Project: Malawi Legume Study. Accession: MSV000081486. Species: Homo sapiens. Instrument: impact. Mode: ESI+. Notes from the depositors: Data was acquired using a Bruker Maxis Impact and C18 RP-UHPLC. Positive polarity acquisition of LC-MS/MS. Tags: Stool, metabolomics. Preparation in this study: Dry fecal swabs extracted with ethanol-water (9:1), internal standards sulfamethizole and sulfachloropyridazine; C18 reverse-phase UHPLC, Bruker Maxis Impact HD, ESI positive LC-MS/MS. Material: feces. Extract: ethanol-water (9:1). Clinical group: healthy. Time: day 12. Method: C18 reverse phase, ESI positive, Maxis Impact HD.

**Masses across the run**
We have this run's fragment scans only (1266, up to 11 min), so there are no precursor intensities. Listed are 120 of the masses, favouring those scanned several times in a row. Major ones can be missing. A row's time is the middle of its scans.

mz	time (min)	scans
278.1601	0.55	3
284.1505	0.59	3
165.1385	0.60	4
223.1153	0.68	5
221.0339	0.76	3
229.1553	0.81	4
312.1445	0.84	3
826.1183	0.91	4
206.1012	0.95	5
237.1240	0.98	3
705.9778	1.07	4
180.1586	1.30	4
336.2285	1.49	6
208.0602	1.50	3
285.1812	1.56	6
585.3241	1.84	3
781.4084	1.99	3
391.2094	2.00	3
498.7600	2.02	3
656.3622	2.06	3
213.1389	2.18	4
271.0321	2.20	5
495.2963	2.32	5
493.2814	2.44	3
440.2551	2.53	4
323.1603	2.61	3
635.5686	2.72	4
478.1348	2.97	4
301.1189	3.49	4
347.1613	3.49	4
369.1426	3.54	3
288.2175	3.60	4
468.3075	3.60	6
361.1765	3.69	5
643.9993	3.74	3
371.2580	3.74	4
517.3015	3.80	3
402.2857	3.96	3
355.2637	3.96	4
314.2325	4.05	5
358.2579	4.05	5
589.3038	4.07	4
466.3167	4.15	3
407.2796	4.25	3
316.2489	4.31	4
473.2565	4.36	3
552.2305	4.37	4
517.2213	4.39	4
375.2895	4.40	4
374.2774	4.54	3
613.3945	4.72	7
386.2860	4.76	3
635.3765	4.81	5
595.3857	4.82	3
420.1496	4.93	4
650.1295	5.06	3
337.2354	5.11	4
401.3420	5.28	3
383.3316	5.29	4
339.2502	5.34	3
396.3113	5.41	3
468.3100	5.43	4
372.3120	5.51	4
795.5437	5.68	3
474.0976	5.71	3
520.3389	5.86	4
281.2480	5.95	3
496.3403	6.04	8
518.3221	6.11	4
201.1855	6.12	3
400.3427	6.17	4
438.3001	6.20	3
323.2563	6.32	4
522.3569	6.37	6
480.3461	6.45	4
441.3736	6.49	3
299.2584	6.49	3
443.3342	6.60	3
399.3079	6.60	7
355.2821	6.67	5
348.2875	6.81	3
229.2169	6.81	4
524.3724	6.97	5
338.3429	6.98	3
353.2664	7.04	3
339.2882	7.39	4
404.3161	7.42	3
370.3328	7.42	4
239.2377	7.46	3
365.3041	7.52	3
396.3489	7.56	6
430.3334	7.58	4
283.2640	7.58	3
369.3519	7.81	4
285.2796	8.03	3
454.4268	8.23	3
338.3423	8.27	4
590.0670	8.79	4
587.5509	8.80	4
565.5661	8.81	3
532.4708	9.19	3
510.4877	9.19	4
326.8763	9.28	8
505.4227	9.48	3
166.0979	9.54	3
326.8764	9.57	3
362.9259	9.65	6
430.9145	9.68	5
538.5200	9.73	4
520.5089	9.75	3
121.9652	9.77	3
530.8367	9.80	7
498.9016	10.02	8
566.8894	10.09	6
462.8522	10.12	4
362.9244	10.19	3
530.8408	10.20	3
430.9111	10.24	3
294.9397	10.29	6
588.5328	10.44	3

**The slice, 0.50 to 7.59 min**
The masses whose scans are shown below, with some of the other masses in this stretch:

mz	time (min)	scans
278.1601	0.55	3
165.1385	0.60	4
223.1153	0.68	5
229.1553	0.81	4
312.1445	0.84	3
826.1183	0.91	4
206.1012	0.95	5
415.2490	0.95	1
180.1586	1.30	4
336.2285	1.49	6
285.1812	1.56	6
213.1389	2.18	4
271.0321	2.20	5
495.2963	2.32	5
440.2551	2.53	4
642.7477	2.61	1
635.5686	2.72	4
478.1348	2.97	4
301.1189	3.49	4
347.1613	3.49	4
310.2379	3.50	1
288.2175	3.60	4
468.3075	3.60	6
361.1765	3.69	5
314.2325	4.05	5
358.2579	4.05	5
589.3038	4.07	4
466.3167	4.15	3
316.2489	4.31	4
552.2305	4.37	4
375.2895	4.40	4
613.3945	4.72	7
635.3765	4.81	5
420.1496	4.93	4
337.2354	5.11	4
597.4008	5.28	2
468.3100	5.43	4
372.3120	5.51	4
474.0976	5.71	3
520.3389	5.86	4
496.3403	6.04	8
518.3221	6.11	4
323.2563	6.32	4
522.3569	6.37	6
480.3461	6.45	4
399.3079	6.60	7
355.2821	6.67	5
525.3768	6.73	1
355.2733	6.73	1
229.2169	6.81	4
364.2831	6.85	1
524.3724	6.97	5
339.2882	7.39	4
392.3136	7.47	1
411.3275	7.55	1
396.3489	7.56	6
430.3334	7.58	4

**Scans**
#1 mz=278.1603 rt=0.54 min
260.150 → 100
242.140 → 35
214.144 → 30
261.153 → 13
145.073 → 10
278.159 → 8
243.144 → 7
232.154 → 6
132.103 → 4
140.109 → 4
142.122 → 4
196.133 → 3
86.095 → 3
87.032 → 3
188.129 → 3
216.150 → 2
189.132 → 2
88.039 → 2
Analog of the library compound (CC(C)CC(NC(C=O)C(O)C(O)C(O)CO)C(=O)O); mass difference -15.9949, -O. Likely C12H23NO6, observed as [M+H]+. The scaffold is a hypothesis.
Fragment ions: 278.159: C12H24NO6+ (precursor); 260.150: C12H22NO5+; 242.140: C12H20NO4+; 232.154: C11H22NO4+; 214.144: C11H20NO3+; 196.133: C11H18NO2+; 142.122: C8H16NO+; 132.103: C6H14NO2+

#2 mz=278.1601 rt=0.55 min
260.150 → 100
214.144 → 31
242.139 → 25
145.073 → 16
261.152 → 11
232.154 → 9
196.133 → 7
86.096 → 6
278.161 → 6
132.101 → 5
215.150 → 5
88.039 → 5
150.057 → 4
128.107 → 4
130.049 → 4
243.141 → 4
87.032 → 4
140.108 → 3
C12H24NO6+; most likely C12H23NO6 as [M+H]+. No structure assigned. Confidence 0.97.
Fragment ions: 278.161: C12H24NO6+ (precursor); 260.150: C12H22NO5+; 242.139: C12H20NO4+; 232.154: C11H22NO4+; 214.144: C11H20NO3+; 196.133: C11H18NO2+; 132.101: C6H14NO2+; 130.049: C5H8NO3+; 128.107: C7H14NO+; 88.039: C3H6NO2+; 86.096: C5H12N+

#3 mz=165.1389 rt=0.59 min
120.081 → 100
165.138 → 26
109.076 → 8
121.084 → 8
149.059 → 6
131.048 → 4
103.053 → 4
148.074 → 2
C10H17N2+; most likely C10H16N2 as [M+H]+. No structure assigned. Confidence 0.97.
Fragment ions: 165.138: C10H17N2+ (precursor); 120.081: C8H10N+; 109.076: C6H9N2+

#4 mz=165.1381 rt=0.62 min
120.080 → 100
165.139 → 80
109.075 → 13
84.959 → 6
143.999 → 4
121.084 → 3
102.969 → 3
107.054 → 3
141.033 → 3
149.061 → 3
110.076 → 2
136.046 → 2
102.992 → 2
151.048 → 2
C10H17N2+; most likely C10H16N2 as [M+H]+. No structure assigned. Confidence 0.90.
Possible structures for C10H16N2 [M+H]+ (probability): 4-[2-(dimethylamino)ethyl]aniline, CN(C)CCc1ccc(N)cc1: 0.13; not listed: 0.87
Fragment ions: 165.139: C10H17N2+ (precursor); 120.080: C8H10N+; 109.075: C6H9N2+

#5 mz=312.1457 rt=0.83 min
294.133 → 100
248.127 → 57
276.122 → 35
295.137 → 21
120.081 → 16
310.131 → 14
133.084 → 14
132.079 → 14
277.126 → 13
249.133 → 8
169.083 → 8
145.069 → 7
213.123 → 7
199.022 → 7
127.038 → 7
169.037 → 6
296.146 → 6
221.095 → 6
C15H22NO6+; most likely C15H21NO6 as [M+H]+. No structure assigned. Confidence 0.92.
Possible structures for C15H21NO6 [M+H]+ (probability): CC1OC(O)(CNC(Cc2ccccc2)C(=O)O)C(O)C1O (in silico): 0.14; CC1OC(O)C(NC(Cc2ccccc2)C(=O)O)C(O)C1O (in silico): 0.03; not listed: 0.83
Fragment ions: 294.133: C15H20NO5+; 276.122: C15H18NO4+; 248.127: C14H18NO3+; 199.022: C8H7O6+; 132.079: C9H10N+; 127.038: C6H7O3+; 120.081: C8H10N+

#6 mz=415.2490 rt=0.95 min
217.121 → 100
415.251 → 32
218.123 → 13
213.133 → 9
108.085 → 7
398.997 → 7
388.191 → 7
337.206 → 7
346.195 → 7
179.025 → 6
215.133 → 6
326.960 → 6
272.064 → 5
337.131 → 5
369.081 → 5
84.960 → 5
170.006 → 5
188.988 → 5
Ion formula probably C25H35O5+. Confidence 0.57.
Fragment ions: 415.251: C25H35O5+ (precursor); 217.121: C14H17O2+

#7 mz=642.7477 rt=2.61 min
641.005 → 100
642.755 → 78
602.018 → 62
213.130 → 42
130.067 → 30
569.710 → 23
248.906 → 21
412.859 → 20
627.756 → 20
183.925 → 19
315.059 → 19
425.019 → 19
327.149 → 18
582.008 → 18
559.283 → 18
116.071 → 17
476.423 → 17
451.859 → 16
Small ions: 116.071 C5H10NO2+.

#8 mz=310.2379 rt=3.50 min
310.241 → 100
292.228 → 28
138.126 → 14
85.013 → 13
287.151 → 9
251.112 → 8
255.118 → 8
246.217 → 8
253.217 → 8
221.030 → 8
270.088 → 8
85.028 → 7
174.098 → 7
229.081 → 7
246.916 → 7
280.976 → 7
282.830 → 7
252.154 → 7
Neutral losses: H2O to 292.228. Small ions: 85.028 C4H5O2+.

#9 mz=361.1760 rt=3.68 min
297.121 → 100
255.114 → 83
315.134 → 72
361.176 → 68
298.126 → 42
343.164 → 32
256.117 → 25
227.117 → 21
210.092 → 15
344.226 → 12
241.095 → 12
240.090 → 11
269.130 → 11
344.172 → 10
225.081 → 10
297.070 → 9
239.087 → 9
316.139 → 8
C19H25N2O5+; most likely C19H24N2O5 as [M+H]+. No structure assigned. Confidence 0.92.
Fragment ions: 361.176: C19H25N2O5+ (precursor); 343.164: C19H23N2O4+; 315.134: C17H19N2O4+; 297.121: C17H17N2O3+; 255.114: C15H15N2O2+; 241.095: C14H13N2O2+; 227.117: C14H15N2O+; 210.092: C14H12NO+

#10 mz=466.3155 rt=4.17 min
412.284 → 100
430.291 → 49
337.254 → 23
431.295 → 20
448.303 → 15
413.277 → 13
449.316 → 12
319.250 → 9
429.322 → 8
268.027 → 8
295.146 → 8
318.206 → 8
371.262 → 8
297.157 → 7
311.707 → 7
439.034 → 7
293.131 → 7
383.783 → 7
Ion formula C26H44NO6+; adduct and structure open. Confidence 1.00.
Fragment ions: 448.303: C26H42NO5+; 430.291: C26H40NO4+; 412.284: C26H38NO3+; 337.254: C24H33O+; 318.206: C19H28NO3+

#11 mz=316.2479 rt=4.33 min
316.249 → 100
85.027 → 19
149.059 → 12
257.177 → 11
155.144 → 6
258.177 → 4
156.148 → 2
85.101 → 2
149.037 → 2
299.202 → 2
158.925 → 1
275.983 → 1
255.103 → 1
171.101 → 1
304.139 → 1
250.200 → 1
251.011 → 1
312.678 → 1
Ion formula C17H34NO4+; adduct and structure open. Confidence 0.99.
Fragment ions: 316.249: C17H34NO4+ (precursor); 250.200: C12H28NO4+; 171.101: C9H15O3+; 155.144: C10H19O+; 149.059: C9H9O2+; 85.101: C6H13+; 85.027: C4H5O2+

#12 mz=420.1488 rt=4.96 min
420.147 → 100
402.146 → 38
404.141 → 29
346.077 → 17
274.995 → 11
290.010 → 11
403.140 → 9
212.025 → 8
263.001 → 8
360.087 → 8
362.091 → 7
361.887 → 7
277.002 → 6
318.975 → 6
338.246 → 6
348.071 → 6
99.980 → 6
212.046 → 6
Ion formula probably C23H28Cl2NO2+. A better scan would help confirm this.

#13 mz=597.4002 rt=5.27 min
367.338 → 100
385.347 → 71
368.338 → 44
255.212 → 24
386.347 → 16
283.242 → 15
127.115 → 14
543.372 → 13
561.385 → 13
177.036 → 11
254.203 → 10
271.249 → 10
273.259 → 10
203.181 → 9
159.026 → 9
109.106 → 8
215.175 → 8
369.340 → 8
Ion formula C33H57O9+; adduct and structure open. Confidence 0.92.
Fragment ions: 385.347: C27H45O+; 367.338: C27H43+; 283.242: C21H31+; 273.259: C20H33+; 255.212: C19H27+; 203.181: C15H23+

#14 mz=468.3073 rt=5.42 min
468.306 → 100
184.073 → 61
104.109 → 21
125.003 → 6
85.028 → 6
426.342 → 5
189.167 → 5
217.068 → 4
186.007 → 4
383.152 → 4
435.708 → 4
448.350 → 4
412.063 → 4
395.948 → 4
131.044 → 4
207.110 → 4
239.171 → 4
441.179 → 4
Ion formula C22H47NO7P+; adduct and structure open. Confidence 0.97. Class: Glycerophospholipids.
Fragment ions: 468.306: C22H47NO7P+ (precursor); 184.073: C5H15NO4P+; 85.028: C4H5O2+

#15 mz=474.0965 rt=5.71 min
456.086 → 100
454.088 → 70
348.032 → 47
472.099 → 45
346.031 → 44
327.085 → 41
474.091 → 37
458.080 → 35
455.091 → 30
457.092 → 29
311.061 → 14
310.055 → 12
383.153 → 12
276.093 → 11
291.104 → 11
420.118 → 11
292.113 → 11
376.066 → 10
Formula only (level 4): ion C19H14F2N7O6+; adduct uncertain.
Fragment ions: 474.091: C19H14F2N7O6+ (precursor); 456.086: C19H12F2N7O5+; 454.088: C19H13FN7O6+

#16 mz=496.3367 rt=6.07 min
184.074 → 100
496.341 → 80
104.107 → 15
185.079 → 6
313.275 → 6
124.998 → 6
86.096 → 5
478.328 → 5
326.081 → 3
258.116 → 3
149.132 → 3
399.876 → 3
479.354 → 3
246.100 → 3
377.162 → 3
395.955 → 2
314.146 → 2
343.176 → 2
Level 3: C24H51NO7P | [M]+ | LPC 16:0 or isomer.
Fragment ions: 496.341: C24H51NO7P+ (precursor); 478.328: C24H49NO6P+; 124.998: C2H6O4P+; 104.107: C5H14NO+; 86.096: C5H12N+

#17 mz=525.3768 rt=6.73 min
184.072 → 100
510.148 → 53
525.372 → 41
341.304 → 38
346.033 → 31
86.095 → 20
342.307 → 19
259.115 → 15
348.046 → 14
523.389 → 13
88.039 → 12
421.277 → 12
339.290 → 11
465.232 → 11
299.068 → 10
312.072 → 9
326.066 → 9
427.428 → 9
Ion formula probably C26H55NO7P+. The selected precursor is its M+1 isotope peak.

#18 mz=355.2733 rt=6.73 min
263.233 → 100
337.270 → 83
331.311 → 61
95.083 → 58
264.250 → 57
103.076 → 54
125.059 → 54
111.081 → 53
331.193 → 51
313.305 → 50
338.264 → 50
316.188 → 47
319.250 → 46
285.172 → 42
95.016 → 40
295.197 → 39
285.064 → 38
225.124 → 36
Neutral losses: 2 H2O to 319.250. Small ions: 111.081 C7H11O+, 103.076 C5H11O2+.

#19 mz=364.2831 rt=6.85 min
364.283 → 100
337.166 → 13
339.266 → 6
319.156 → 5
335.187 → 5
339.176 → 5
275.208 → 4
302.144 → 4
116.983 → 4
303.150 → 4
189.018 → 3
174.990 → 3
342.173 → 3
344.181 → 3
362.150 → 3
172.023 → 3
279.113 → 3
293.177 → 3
Ion formula C20H39NNaO3+; adduct and structure open. Another ion of the same compound would help confirm this.

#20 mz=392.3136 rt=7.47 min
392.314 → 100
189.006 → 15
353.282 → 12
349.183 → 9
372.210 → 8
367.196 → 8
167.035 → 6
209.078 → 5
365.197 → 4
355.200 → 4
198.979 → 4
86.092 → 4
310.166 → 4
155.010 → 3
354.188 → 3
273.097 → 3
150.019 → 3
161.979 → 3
Ion formula C22H43NNaO3+; adduct and structure open. Another ion of the same compound would help confirm this.

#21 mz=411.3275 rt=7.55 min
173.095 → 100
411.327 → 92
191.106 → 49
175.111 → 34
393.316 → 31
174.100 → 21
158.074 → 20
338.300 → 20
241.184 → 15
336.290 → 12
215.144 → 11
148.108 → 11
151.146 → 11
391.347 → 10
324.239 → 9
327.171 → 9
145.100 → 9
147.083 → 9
Ion formula C28H43O2+; adduct and structure open. Confidence 0.98.
Fragment ions: 411.327: C28H43O2+ (precursor); 393.316: C28H41O+; 215.144: C15H19O+; 191.106: C12H15O2+; 175.111: C12H15O+; 173.095: C12H13O+; 145.100: C11H13+

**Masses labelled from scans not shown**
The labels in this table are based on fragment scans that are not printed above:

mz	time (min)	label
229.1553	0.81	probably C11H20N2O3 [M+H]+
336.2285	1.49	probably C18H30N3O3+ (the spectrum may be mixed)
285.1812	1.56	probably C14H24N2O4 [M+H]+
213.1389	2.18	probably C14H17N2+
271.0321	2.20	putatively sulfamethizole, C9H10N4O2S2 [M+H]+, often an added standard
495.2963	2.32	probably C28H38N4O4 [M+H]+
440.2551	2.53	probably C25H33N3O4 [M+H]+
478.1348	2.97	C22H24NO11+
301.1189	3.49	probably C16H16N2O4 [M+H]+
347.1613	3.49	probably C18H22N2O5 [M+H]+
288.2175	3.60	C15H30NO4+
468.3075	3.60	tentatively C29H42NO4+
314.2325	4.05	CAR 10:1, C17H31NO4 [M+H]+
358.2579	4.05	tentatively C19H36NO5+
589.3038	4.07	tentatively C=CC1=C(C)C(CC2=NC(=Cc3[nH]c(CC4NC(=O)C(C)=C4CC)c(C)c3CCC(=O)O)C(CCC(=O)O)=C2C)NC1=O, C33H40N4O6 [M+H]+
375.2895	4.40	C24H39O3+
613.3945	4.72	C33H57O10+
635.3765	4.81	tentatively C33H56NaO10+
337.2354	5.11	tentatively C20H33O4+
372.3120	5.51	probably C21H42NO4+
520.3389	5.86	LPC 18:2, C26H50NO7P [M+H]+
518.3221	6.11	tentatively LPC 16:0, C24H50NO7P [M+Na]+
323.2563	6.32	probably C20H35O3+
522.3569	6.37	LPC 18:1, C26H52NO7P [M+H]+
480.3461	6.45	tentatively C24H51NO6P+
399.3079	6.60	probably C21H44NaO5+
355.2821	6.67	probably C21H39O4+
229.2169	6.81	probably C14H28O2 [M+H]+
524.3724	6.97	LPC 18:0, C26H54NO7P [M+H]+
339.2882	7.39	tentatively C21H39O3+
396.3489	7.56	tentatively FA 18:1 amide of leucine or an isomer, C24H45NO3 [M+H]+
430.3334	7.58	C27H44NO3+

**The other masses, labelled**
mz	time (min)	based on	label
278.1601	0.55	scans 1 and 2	probably C12H23NO6 [M+H]+
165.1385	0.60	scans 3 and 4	probably C10H16N2 [M+H]+
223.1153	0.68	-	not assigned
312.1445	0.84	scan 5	probably C15H21NO6 [M+H]+
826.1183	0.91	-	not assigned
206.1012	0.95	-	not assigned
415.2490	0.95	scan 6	tentatively C25H35O5+
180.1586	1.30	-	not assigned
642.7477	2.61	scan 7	not assigned
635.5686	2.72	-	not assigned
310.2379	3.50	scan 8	not assigned
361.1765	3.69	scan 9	probably C19H24N2O5 [M+H]+
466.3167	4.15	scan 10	C26H44NO6+
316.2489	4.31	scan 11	C17H34NO4+
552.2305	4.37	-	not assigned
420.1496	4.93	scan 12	tentatively C23H28Cl2NO2+
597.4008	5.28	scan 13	C33H57O9+
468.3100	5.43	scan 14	C22H47NO7P+
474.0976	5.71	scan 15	C19H14F2N7O6+
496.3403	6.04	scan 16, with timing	tentatively LPC 16:0 or an isomer, C24H51NO7P [M]+, though it may just be [M+H]+ of the molecule that gives 518.3221 (tentatively LPC 16:0)
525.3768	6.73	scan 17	perhaps an isotope peak of C26H55NO7P+
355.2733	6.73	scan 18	not assigned
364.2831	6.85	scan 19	probably C20H39NNaO3+
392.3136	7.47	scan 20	probably C22H43NNaO3+
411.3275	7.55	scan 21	C28H43O2+